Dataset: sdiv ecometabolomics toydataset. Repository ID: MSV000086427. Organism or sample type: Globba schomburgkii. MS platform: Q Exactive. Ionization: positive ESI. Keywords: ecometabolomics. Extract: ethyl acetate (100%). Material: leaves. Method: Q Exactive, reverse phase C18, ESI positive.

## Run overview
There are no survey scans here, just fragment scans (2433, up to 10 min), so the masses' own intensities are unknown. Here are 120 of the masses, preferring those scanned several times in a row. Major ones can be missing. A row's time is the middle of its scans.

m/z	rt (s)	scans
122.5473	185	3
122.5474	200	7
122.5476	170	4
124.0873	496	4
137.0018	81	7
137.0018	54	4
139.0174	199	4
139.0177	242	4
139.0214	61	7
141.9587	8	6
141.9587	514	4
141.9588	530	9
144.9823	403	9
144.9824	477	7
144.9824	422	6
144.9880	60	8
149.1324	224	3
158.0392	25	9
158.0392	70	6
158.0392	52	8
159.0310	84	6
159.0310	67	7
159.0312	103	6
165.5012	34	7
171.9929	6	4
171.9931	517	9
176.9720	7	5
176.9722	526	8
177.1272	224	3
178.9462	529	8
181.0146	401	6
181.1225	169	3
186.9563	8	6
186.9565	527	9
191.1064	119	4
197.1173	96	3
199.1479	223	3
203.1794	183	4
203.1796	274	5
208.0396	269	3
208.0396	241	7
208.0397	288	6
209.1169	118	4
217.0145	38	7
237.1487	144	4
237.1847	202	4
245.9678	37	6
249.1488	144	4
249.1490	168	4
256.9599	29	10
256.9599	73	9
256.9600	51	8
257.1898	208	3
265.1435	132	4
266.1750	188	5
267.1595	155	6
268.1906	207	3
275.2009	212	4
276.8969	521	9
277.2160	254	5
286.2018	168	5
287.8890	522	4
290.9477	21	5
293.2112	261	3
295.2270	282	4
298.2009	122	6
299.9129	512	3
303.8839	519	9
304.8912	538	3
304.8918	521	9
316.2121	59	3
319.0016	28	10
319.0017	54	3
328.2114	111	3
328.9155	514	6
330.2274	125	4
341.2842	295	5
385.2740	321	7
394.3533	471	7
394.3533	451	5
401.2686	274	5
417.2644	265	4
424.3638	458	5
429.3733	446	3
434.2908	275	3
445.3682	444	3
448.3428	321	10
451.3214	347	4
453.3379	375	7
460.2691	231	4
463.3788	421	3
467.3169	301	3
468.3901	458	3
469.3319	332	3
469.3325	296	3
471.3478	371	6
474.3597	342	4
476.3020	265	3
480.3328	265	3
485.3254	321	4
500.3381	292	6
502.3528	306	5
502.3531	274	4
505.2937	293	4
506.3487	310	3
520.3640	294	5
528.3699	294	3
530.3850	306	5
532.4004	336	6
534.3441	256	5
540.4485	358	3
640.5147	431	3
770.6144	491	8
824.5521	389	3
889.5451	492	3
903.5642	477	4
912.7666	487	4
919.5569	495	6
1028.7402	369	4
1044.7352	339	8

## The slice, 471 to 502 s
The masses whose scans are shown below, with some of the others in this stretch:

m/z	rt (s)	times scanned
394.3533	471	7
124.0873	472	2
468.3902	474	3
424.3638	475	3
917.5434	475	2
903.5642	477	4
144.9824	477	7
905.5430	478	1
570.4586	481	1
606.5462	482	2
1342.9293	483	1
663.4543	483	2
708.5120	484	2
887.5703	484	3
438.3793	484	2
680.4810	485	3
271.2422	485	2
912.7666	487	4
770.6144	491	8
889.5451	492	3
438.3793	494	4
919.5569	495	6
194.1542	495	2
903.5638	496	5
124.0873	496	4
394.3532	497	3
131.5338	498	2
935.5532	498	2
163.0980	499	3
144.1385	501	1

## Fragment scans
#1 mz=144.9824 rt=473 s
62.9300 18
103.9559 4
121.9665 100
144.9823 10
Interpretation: Reads as inorganic or metal-containing ion. (p = 0.80)

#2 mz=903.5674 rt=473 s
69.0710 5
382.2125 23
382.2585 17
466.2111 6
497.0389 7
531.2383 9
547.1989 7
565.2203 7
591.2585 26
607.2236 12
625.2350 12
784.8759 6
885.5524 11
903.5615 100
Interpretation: Likely formula C55H74N4O7 ([M+H]+, ion C55H75N4O7+). This scan alone may not settle the call. (p = 0.87).
Chance of each structure for C55H74N4O7 [M+H]+: C=Cc1c(C)c2cc3nc(c4c5nc(cc6[nH]c(cc1[nH]2)c(C)c6CC)C(C)=C5C(=O)OC4(O)C(=O)OC)C(CCC(=O)OCC=C(C)CCCC(C)CCCC(C)CCCC(C)C)C3C 19%; C=Cc1c(C)c2cc3nc(c4c5[nH]c(cc6nc(cc1[nH]2)C(CO)=C6CC)c(C)c5C(=O)C4(O)C(=O)OC)C(CCC(=O)OCC=C(C)CCCC(C)CCCC(C)CCCC(C)C)C3C (in silico) 7%; not listed 74%
Assigned peaks: 69.0710 C5H9+; 382.2125 C22H28N3O3+; 547.1989 C32H27N4O5+; 565.2203 C35H33O7+; 591.2585 C35H35N4O5+; 607.2236 C34H31N4O7+; 885.5524 C55H73N4O6+ (H2O lost); 903.5615 precursor

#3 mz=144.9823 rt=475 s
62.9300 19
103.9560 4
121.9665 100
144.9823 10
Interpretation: Reads as inorganic or metal-containing ion. (p = 0.80)

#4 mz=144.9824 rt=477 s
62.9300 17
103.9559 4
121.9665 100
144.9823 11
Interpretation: Reads as inorganic or metal-containing ion. (p = 0.80)

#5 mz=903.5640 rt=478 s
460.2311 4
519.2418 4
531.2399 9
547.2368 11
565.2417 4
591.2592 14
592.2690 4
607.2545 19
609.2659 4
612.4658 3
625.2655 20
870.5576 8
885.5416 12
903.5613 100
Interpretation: Likely formula C55H74N4O7 ([M+H]+, ion C55H75N4O7+). This scan alone may not settle the call. (p = 0.90).
Chance of each structure for C55H74N4O7 [M+H]+: C=Cc1c(C)c2cc3nc(c4c5nc(cc6[nH]c(cc1[nH]2)c(C)c6CC)C(C)=C5C(=O)OC4(O)C(=O)OC)C(CCC(=O)OCC=C(C)CCCC(C)CCCC(C)CCCC(C)C)C3C 19%; C=Cc1c(C)c2cc3nc(c4c5[nH]c(cc6nc(cc1[nH]2)C(CO)=C6CC)c(C)c5C(=O)C4(O)C(=O)OC)C(CCC(=O)OCC=C(C)CCCC(C)CCCC(C)CCCC(C)C)C3C (in silico) 7%; not listed 74%
Assigned peaks: 547.2368 C33H31N4O4+; 565.2417 C33H33N4O5+; 591.2592 C35H35N4O5+; 592.2690 C37H38NO6+; 607.2545 C35H35N4O6+; 609.2659 C36H37N2O7+; 612.4658 C38H62NO5+; 625.2655 C35H37N4O7+; 903.5613 precursor

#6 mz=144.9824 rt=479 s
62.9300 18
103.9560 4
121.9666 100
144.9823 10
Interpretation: Reads as inorganic or metal-containing ion. (p = 0.80)

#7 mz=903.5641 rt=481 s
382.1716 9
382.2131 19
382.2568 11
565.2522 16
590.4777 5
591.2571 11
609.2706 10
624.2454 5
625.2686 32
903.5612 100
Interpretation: Likely formula C55H74N4O7 ([M+H]+, ion C55H75N4O7+). (p = 0.88). Class: Tetrapyrroles and derivatives. This scan alone may not settle the call.
Chance of each structure for C55H74N4O7 [M+H]+: C=Cc1c(C)c2cc3nc(c4c5nc(cc6[nH]c(cc1[nH]2)c(C)c6CC)C(C)=C5C(=O)OC4(O)C(=O)OC)C(CCC(=O)OCC=C(C)CCCC(C)CCCC(C)CCCC(C)C)C3C 19%; C=Cc1c(C)c2cc3nc(c4c5[nH]c(cc6nc(cc1[nH]2)C(CO)=C6CC)c(C)c5C(=O)C4(O)C(=O)OC)C(CCC(=O)OCC=C(C)CCCC(C)CCCC(C)CCCC(C)C)C3C (in silico) 7%; not listed 74%
Assigned peaks: 382.2131 C22H28N3O3+; 591.2571 C35H35N4O5+; 609.2706 C35H37N4O6+; 625.2686 C35H37N4O7+; 903.5612 precursor

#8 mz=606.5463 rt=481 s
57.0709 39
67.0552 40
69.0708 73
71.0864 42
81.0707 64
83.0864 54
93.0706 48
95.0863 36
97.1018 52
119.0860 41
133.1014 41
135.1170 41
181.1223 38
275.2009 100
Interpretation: Tentative composition C38H72NO4+. (p = 0.50).
Chance of each structure for C38H68O4 [M+NH4]+: Mayolene-20, CCC=CCC=CC(C=CCCCCCCCC(=O)O)OC(=O)CCCCCCCCCCCCCCCCCCC 10%; 9-docosanoyloxyhexadeca-7,10,13-trienoic acid, CCC=CCC=CC(C=CCCCCCC(=O)O)OC(=O)CCCCCCCCCCCCCCCCCCCCC 4%; not listed 86%
Assigned peaks: 57.0709 C4H9+; 67.0552 C5H7+; 69.0708 C5H9+; 71.0864 C5H11+; 81.0707 C6H9+; 83.0864 C6H11+; 93.0706 C7H9+; 95.0863 C7H11+; 97.1018 C7H13+; 119.0860 C9H11+; 133.1014 C10H13+; 135.1170 C10H15+; 181.1223 C11H17O2+; 275.2009 C18H27O2+

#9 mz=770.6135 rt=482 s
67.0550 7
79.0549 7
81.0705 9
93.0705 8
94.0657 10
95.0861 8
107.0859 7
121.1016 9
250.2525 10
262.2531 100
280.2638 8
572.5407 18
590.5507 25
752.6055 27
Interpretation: Likely the lipid HexCer 38:2;O3 (C44H83NO9, [M+H]+). (p = 0.89).
Assigned peaks: 67.0550 C5H7+; 79.0549 C6H7+; 81.0705 C6H9+; 93.0705 C7H9+; 94.0657 C6H8N+; 95.0861 C7H11+; 107.0859 C8H11+; 121.1016 C9H13+; 250.2525 C17H32N+; 262.2531 C18H32N+; 280.2638 C18H34NO+; 572.5407 C38H70NO2+; 590.5507 C38H72NO3+; 752.6055 C44H82NO8+ (H2O lost)

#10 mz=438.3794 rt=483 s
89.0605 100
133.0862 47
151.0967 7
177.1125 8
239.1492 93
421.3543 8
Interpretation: Likely formula C23H48O6 ([M+NH4]+, ion C23H52NO6+). (p = 0.89).
Chance of each structure for C23H48O6 [M+NH4]+: 2-[2-[2-[2-(2-tridecoxyethoxy)ethoxy]ethoxy]ethoxy]ethanol, CCCCCCCCCCCCCOCCOCCOCCOCCOCCO 20%; CCCCCCCCCCCC(C)OCCOCCOCCOCCOCCO (in silico) 11%; not listed 69%
Assigned peaks: 151.0967 C6H15O4+; 239.1492 C10H23O6+; 421.3543 C23H49O6+ (NH3 lost)

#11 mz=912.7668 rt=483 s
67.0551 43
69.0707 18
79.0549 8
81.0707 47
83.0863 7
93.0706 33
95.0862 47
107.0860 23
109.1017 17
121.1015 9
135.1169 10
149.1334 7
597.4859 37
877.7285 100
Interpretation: Likely formula C57H98O7 ([M+NH4]+, ion C57H102NO7+). (p = 0.89). Class: Glycerolipids.
Assigned peaks: 67.0551 C5H7+; 69.0707 C5H9+; 79.0549 C6H7+; 81.0707 C6H9+; 83.0863 C6H11+; 93.0706 C7H9+; 95.0862 C7H11+; 107.0860 C8H11+; 109.1017 C8H13+; 121.1015 C9H13+; 135.1169 C10H15+; 149.1334 C11H17+; 597.4859 C39H65O4+; 877.7285 C57H97O6+ (H2O + NH3 lost)

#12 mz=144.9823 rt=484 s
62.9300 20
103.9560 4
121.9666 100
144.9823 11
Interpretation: Reads as inorganic or metal-containing ion. (p = 0.80)

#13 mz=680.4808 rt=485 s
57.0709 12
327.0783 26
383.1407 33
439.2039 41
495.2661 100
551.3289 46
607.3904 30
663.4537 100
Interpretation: [M+NH4]+ of C42H63O4P, probably Tris(2,4-di-tert-butylphenyl)phosphate, CC(C)(C)c1ccc(OP(=O)(Oc2ccc(C(C)(C)C)cc2C(C)(C)C)Oc2ccc(C(C)(C)C)cc2C(C)(C)C)c(C(C)(C)C)c1. (p = 0.84).
Chance of each structure for C42H63O4P [M+NH4]+: Tris(2,4-di-tert-butylphenyl)phosphate, CC(C)(C)c1ccc(OP(=O)(Oc2ccc(C(C)(C)C)cc2C(C)(C)C)Oc2ccc(C(C)(C)C)cc2C(C)(C)C)c(C(C)(C)C)c1 84%; not listed 16%
Assigned peaks: 57.0709 C4H9+ (*C(C)(C)C); 327.0783 C18H16O4P+; 383.1407 C22H24O4P+; 439.2039 C26H32O4P+; 495.2661 C30H40O4P+; 551.3289 C34H48O4P+; 607.3904 C38H56O4P+ (C4H11N lost); 663.4537 C42H64O4P+ (NH3 lost)

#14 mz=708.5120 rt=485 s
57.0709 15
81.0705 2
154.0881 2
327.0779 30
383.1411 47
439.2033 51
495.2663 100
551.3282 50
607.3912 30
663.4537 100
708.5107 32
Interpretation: Mass differences fit C2H7N to 663.4537. By mass alone: 57.0709 C4H9+. No confident formula. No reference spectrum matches.

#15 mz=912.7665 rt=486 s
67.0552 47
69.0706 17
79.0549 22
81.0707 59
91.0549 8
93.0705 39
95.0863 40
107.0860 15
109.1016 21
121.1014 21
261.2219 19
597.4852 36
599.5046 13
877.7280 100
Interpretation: Likely formula C57H98O7 ([M+NH4]+, ion C57H102NO7+). (p = 0.92).
Assigned peaks: 67.0552 C5H7+; 69.0706 C5H9+; 79.0549 C6H7+; 81.0707 C6H9+; 91.0549 C7H7+; 93.0705 C7H9+; 95.0863 C7H11+; 107.0860 C8H11+; 109.1016 C8H13+; 121.1014 C9H13+; 261.2219 C18H29O+; 597.4852 C39H65O4+; 599.5046 C39H67O4+; 877.7280 C57H97O6+ (H2O + NH3 lost)

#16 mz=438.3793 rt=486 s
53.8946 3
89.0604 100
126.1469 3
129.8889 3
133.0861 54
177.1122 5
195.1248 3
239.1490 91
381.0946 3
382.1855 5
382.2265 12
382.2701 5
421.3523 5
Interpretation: Likely formula C23H48O6 ([M+NH4]+, ion C23H52NO6+). (p = 0.88).
Chance of each structure for C23H48O6 [M+NH4]+: 2-[2-[2-[2-(2-tridecoxyethoxy)ethoxy]ethoxy]ethoxy]ethanol, CCCCCCCCCCCCCOCCOCCOCCOCCOCCO 13%; CCCCCCCCCCCC(C)OCCOCCOCCOCCOCCO (in silico) 8%; CCCCCCCC(CCCCC)OCCOCCOCCOCCOCCO 3%; not listed 76%
Assigned peaks: 239.1490 C10H23O6+; 421.3523 C23H49O6+ (NH3 lost)

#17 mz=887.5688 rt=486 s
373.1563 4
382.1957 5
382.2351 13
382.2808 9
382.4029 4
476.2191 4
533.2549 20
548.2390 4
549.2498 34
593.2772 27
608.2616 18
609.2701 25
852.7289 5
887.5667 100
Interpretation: Tentative composition C55H75N4O6+. (p = 0.55). Class: Tetrapyrroles and derivatives.
Chance of each structure for C55H74N4O6 [M+H]+: Bacteriochlorophyll B, CC=C1c2cc3[nH]c4c(c3C)C(=O)C(C(=O)OC)c4c3nc(cc4[nH]c(cc(n2)C1C)c(C(C)=O)c4C)C(C)C3CCC(=O)OCC=C(C)CCCC(C)CCCC(C)CCCC(C)C 10%; C=Cc1c(=CO)c2cc3nc(c4c5nc(cc6[nH]c(cc1[nH]2)c(C)c6CC)=C(C)C5=C(O)C4C(=O)OC)C(CCC(=O)OCC=C(C)CCCC(C)CCCC(C)CCCC(C)C)C3C 6%; C=Cc1c(C)c2cc3nc(c4c5[nH]c(cc6nc(cc1[nH]2)C(C)(CC)C6=O)c(C)c5C(=O)C4C(=O)OC)C(CCC(=O)OCC=C(C)CCCC(C)CCCC(C)CCCC(C)C)C3C 6%; C=Cc1c(C)c2cc3nc(c4c5[nH]c(cc6nc(cc1[nH]2)C(=O)C6(C)CC)c(C)c5C(=O)C4C(=O)OC)C(CCC(=O)OCC=C(C)CCCC(C)CCCC(C)CCCC(C)C)C3C 5%; C=Cc1c(C)c2cc3nc(c4c5[nH]c(cc6nc(cc1[nH]2)C(=CO)C6CC)c(C)c5C(=O)C4C(=O)OC)C(CCC(=O)OCC=C(C)CCCC(C)CCCC(C)CCCC(C)C)C3C 4%; not listed 69%
Assigned peaks: 373.1563 C23H21N2O3+; 382.1957 C18H28N3O6+; 382.2351 C19H32N3O5+; 382.4029 C25H52NO+; 476.2191 C27H30N3O5+; 533.2549 C33H33N4O3+; 548.2390 C33H32N4O4+•; 549.2498 C33H33N4O4+; 593.2772 C35H37N4O5+; 608.2616 C35H36N4O6+•; 609.2701 C35H37N4O6+; 887.5667 precursor

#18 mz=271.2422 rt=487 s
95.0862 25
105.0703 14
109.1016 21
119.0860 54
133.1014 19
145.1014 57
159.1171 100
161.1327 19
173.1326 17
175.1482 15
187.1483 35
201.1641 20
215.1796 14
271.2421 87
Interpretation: Composition C20H31+; not identified further. (p = 1.00).
Assigned peaks: 95.0862 C7H11+; 105.0703 C8H9+; 109.1016 C8H13+; 119.0860 C9H11+; 133.1014 C10H13+; 145.1014 C11H13+; 159.1171 C12H15+; 161.1327 C12H17+; 173.1326 C13H17+ (C7H14 lost); 175.1482 C13H19+ (C7H12 lost); 187.1483 C14H19+ (C6H12 lost); 201.1641 C15H21+ (C5H10 lost); 215.1796 C16H23+ (C4H8 lost); 271.2421 precursor

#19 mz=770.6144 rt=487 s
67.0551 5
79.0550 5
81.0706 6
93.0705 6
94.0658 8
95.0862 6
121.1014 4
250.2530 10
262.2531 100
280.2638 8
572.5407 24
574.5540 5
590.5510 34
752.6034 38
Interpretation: Lipid HexCer 38:2;O3 (C44H83NO9, [M+H]+); chains and positions are not fixed. (p = 0.90).
Assigned peaks: 67.0551 C5H7+; 79.0550 C6H7+; 81.0706 C6H9+; 93.0705 C7H9+; 94.0658 C6H8N+; 95.0862 C7H11+; 121.1014 C9H13+; 250.2530 C17H32N+; 262.2531 C18H32N+; 280.2638 C18H34NO+; 572.5407 C38H70NO2+; 574.5540 C38H72NO2+; 590.5510 C38H72NO3+; 752.6034 C44H82NO8+ (H2O lost)

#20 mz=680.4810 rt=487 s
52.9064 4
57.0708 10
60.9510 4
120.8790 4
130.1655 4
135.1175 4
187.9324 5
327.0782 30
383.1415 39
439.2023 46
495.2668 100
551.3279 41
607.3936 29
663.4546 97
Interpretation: [M+NH4]+ of C42H63O4P, probably Tris(2,4-di-tert-butylphenyl)phosphate, CC(C)(C)c1ccc(OP(=O)(Oc2ccc(C(C)(C)C)cc2C(C)(C)C)Oc2ccc(C(C)(C)C)cc2C(C)(C)C)c(C(C)(C)C)c1. (p = 0.83).
Chance of each structure for C42H63O4P [M+NH4]+: Tris(2,4-di-tert-butylphenyl)phosphate, CC(C)(C)c1ccc(OP(=O)(Oc2ccc(C(C)(C)C)cc2C(C)(C)C)Oc2ccc(C(C)(C)C)cc2C(C)(C)C)c(C(C)(C)C)c1 83%; not listed 17%
Assigned peaks: 57.0708 C4H9+ (*C(C)(C)C); 135.1175 C10H15+; 327.0782 C18H16O4P+; 383.1415 C22H24O4P+; 439.2023 C26H32O4P+; 495.2668 C30H40O4P+; 551.3279 C34H48O4P+; 607.3936 C38H56O4P+ (C4H11N lost); 663.4546 C42H64O4P+ (NH3 lost)

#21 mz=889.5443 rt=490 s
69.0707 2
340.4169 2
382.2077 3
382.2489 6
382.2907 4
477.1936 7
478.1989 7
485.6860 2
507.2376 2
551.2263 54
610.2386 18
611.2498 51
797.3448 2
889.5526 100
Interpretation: Likely formula C54H72N4O7 ([M+H]+, ion C54H73N4O7+). (p = 0.86). Class: Tetrapyrroles and derivatives. This scan alone may not settle the call.
Assigned peaks: 382.2489 C23H32N3O2+; 382.2907 C17H40N3O6+; 551.2263 C32H31N4O5+; 611.2498 C34H35N4O7+; 889.5526 precursor

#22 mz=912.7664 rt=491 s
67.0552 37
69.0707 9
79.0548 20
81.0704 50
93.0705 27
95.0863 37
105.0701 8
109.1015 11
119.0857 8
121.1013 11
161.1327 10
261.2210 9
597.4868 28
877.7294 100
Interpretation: Likely formula C57H98O7 ([M+NH4]+, ion C57H102NO7+). (p = 0.90).
Assigned peaks: 67.0552 C5H7+; 69.0707 C5H9+; 79.0548 C6H7+; 81.0704 C6H9+; 93.0705 C7H9+; 95.0863 C7H11+; 105.0701 C8H9+; 109.1015 C8H13+; 119.0857 C9H11+; 121.1013 C9H13+; 161.1327 C12H17+; 261.2210 C18H29O+; 597.4868 C39H65O4+; 877.7294 C57H97O6+ (H2O + NH3 lost)

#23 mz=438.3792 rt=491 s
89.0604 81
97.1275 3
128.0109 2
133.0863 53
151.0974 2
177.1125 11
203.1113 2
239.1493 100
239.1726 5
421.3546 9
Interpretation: Likely formula C23H48O6 ([M+NH4]+, ion C23H52NO6+). (p = 0.88).
Chance of each structure for C23H48O6 [M+NH4]+: 2-[2-[2-[2-(2-tridecoxyethoxy)ethoxy]ethoxy]ethoxy]ethanol, CCCCCCCCCCCCCOCCOCCOCCOCCOCCO 20%; CCCCCCCCCCCC(C)OCCOCCOCCOCCOCCO (in silico) 11%; not listed 69%
Assigned peaks: 239.1493 C10H23O6+; 421.3546 C23H49O6+ (NH3 lost)

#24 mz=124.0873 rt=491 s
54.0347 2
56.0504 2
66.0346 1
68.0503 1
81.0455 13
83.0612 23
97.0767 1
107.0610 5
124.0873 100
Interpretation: Composition C6H10N3+; not identified further. This scan alone may not settle the call. (p = 0.98).
Assigned peaks: 54.0347 C3H4N+ (C3H6N2 lost); 56.0504 C3H6N+ (C3H4N2 lost); 81.0455 C4H5N2+ (C2H5N lost); 83.0612 C4H7N2+ (C2H3N lost); 107.0610 C6H7N2+ (NH3 lost); 124.0873 precursor

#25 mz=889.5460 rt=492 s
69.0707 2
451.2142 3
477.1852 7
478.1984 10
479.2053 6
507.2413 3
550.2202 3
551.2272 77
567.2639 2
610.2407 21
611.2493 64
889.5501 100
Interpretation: Likely formula C54H72N4O7 ([M+H]+, ion C54H73N4O7+). (p = 0.91). Class: Tetrapyrroles and derivatives.
Assigned peaks: 478.1984 C26H28N3O6+; 551.2272 C32H31N4O5+; 610.2407 C34H34N4O7+•; 611.2493 C34H35N4O7+; 889.5501 precursor

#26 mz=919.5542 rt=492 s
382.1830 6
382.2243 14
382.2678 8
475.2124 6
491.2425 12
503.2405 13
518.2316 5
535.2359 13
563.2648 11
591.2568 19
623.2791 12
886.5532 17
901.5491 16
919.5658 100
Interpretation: Likely formula C55H74N4O8 ([M+H]+, ion C55H75N4O8+). This scan alone may not settle the call. (p = 0.72).
Assigned peaks: 382.1830 C26H24NO2+; 382.2243 C20H32NO6+; 591.2568 C32H37N3O8+•; 623.2791 C37H39N2O7+; 901.5491 C55H73N4O7+ (H2O lost); 919.5658 precursor

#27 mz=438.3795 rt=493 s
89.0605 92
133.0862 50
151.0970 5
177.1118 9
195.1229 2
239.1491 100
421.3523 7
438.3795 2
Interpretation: Likely formula C23H48O6 ([M+NH4]+, ion C23H52NO6+). (p = 0.89). Class: Organooxygen compounds.
Chance of each structure for C23H48O6 [M+NH4]+: 2-[2-[2-[2-(2-tridecoxyethoxy)ethoxy]ethoxy]ethoxy]ethanol, CCCCCCCCCCCCCOCCOCCOCCOCCOCCO 20%; CCCCCCCCCCCC(C)OCCOCCOCCOCCOCCO (in silico) 11%; not listed 69%
Assigned peaks: 151.0970 C6H15O4+; 239.1491 C10H23O6+; 421.3523 C23H49O6+ (NH3 lost); 438.3795 precursor

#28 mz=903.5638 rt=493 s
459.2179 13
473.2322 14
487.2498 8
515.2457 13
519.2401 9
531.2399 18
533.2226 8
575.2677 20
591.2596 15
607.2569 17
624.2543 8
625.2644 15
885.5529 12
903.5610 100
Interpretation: Tentative composition C55H75N4O7+. (p = 0.61).
Chance of each structure for C55H74N4O7 [M+H]+: C=Cc1c(C)c2cc3nc(c4c5nc(cc6[nH]c(cc1[nH]2)c(C)c6CC)C(C)=C5C(=O)OC4(O)C(=O)OC)C(CCC(=O)OCC=C(C)CCCC(C)CCCC(C)CCCC(C)C)C3C 15%; C=Cc1c(C)c2cc3nc(c4c5nc(cc6[nH]c(cc1[nH]2)c(C)c6CC)C(C)=C5C1(O)OOC41C(=O)OC)C(CCC(=O)OCC=C(C)CCCC(C)CCCC(C)CCCC(C)C)C3C 4%; not listed 81%
Assigned peaks: 533.2226 C32H29N4O4+; 575.2677 C35H35N4O4+; 591.2596 C35H35N4O5+; 607.2569 C35H35N4O6+; 625.2644 C35H37N4O7+; 885.5529 C55H73N4O6+ (H2O lost); 903.5610 precursor

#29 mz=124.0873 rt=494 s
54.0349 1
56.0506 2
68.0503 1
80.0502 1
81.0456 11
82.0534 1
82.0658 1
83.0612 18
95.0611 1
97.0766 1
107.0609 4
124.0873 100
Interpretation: Composition C6H10N3+; not identified further. (p = 1.00).
Assigned peaks: 54.0349 C3H4N+ (C3H6N2 lost); 56.0506 C3H6N+ (C3H4N2 lost); 68.0503 C4H6N+ (C2H4N2 lost); 80.0502 C5H6N+ (CH4N2 lost); 81.0456 C4H5N2+ (C2H5N lost); 83.0612 C4H7N2+ (C2H3N lost); 95.0611 C5H7N2+ (CH3N lost); 97.0766 C5H9N2+ (HCN lost); 107.0609 C6H7N2+ (NH3 lost); 124.0873 precursor

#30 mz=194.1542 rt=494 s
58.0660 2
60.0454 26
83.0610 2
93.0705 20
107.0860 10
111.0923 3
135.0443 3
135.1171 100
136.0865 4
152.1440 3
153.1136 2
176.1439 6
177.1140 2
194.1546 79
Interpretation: Likely formula C12H19NO ([M+H]+, ion C12H20NO+). (p = 0.85).
Chance of each structure for C12H19NO [M+H]+: N-(1-adamantyl)acetamide, CC(=O)NC12CC3CC(CC(C3)C1)C2 6%; N-(4,7,7-trimethyl-3-bicyclo[4.1.0]hept-4-enyl)acetamide, CC(=O)NC1CC2C(C=C1C)C2(C)C 4%; not listed 90%
Assigned peaks: 60.0454 C2H6NO+; 93.0705 C7H9+; 107.0860 C8H11+ (C4H9NO lost); 135.1171 C10H15+ (C2H5NO lost); 176.1439 C12H18N+ (H2O lost); 194.1546 precursor

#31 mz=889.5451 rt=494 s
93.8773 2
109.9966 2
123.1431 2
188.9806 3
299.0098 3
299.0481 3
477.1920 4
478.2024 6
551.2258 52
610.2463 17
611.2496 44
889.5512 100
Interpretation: Likely formula C54H72N4O7 ([M+H]+, ion C54H73N4O7+). This scan alone may not settle the call. (p = 0.87).
Assigned peaks: 478.2024 C31H28NO4+; 610.2463 C34H34N4O7+•; 611.2496 C34H35N4O7+; 889.5512 precursor

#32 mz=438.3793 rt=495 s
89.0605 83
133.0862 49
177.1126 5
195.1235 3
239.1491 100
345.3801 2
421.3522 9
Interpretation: Likely formula C23H48O6 ([M+NH4]+, ion C23H52NO6+). (p = 0.89).
Chance of each structure for C23H48O6 [M+NH4]+: 2-[2-[2-[2-(2-tridecoxyethoxy)ethoxy]ethoxy]ethoxy]ethanol, CCCCCCCCCCCCCOCCOCCOCCOCCOCCO 13%; CCCCCCCCCCCC(C)OCCOCCOCCOCCOCCO (in silico) 8%; CCCCCCCC(CCCCC)OCCOCCOCCOCCOCCO 3%; not listed 76%
Assigned peaks: 239.1491 C10H23O6+; 421.3522 C23H49O6+ (NH3 lost)

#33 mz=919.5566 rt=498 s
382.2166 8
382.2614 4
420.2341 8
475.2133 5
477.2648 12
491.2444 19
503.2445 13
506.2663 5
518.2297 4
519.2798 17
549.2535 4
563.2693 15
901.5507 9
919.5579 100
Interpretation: Likely formula C55H74N4O8 ([M+H]+, ion C55H75N4O8+). This scan alone may not settle the call. (p = 0.70).
Assigned peaks: 382.2614 C21H36NO5+; 518.2297 C29H32N3O6+; 901.5507 C55H73N4O7+ (H2O lost); 919.5579 precursor

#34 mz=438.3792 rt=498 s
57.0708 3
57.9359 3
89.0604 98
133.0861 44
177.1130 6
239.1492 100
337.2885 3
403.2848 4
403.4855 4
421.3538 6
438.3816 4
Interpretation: Likely formula C23H48O6 ([M+NH4]+, ion C23H52NO6+). (p = 0.89). Class: Organooxygen compounds.
Chance of each structure for C23H48O6 [M+NH4]+: 2-[2-[2-[2-(2-tridecoxyethoxy)ethoxy]ethoxy]ethoxy]ethanol, CCCCCCCCCCCCCOCCOCCOCCOCCOCCO 13%; CCCCCCCCCCCC(C)OCCOCCOCCOCCOCCO (in silico) 8%; CCCCCCCC(CCCCC)OCCOCCOCCOCCOCCO 3%; not listed 76%
Assigned peaks: 239.1492 C10H23O6+; 421.3538 C23H49O6+ (NH3 lost); 438.3816 precursor

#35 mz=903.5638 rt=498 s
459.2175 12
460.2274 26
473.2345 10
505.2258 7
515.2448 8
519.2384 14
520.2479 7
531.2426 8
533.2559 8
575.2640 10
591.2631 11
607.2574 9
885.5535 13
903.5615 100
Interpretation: Tentative composition C55H75N4O7+. (p = 0.58).
Chance of each structure for C55H74N4O7 [M+H]+: C=Cc1c(C)c2cc3nc(c4c5nc(cc6[nH]c(cc1[nH]2)c(C)c6CC)C(C)=C5C(=O)OC4(O)C(=O)OC)C(CCC(=O)OCC=C(C)CCCC(C)CCCC(C)CCCC(C)C)C3C 35%; C=Cc1c(C)c2cc3nc(c4c5nc(cc6[nH]c(cc1[nH]2)c(C)c6CC)C(C)=C5C1(O)OOC41C(=O)OC)C(CCC(=O)OCC=C(C)CCCC(C)CCCC(C)CCCC(C)C)C3C 4%; not listed 61%
Assigned peaks: 591.2631 C35H35N4O5+; 607.2574 C35H35N4O6+; 885.5535 C55H73N4O6+ (H2O lost); 903.5615 precursor

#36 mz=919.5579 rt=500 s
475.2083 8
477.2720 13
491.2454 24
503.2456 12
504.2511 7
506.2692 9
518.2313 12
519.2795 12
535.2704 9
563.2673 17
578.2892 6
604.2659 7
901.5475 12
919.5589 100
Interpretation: Likely formula C55H74N4O8 ([M+H]+, ion C55H75N4O8+). This scan alone may not settle the call. (p = 0.72).
Assigned peaks: 477.2720 C24H37N4O6+; 604.2659 C33H38N3O8+; 901.5475 C55H73N4O7+ (H2O lost); 919.5589 precursor

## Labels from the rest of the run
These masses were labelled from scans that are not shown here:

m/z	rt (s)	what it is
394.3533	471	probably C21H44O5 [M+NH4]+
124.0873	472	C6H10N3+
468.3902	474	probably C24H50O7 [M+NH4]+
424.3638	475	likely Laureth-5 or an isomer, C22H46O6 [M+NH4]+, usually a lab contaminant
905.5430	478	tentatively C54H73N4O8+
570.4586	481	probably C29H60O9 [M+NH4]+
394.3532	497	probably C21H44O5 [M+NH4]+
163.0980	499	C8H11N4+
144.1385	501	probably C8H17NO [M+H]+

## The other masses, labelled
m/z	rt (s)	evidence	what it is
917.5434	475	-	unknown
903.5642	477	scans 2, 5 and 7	probably C55H74N4O7 [M+H]+
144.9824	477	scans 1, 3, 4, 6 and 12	probably an inorganic or metal-containing ion
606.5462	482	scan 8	tentatively C38H72NO4+
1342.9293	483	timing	probably [2M+NH4]+ of the molecule that gives 680.4810 (likely Tris(2,4-di-tert-butylphenyl)phosphate), usually a lab contaminant
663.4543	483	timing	probably [M+H]+ of the molecule that gives 680.4810 (likely Tris(2,4-di-tert-butylphenyl)phosphate), usually a lab contaminant
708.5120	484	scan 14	unknown
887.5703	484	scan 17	tentatively C55H75N4O6+
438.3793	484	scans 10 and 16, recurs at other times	probably C23H48O6 [M+NH4]+ (perhaps background, or a peak's tail)
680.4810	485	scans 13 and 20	likely Tris(2,4-di-tert-butylphenyl)phosphate, C42H63O4P [M+NH4]+, usually a lab contaminant
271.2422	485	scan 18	C20H31+
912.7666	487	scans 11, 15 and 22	probably C57H98O7 [M+NH4]+
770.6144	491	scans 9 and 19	likely HexCer 38:2;O3, C44H83NO9 [M+H]+
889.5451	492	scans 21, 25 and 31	probably C54H72N4O7 [M+H]+
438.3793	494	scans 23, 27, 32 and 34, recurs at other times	probably C23H48O6 [M+NH4]+ (perhaps background, or a peak's tail)
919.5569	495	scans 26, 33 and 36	probably C55H74N4O8 [M+H]+
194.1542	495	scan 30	probably C12H19NO [M+H]+
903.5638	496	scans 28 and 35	tentatively C55H75N4O7+
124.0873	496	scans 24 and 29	probably C6H10N3+
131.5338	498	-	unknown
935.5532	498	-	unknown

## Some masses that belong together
- At 485 s, 3 masses probably come from one molecule, likely Tris(2,4-di-tert-butylphenyl)phosphate (C42H63O4P), usually a lab contaminant: 680.4810 [M+NH4]+, 663.4543 [M+H]+ and 1342.9293 [2M+NH4]+.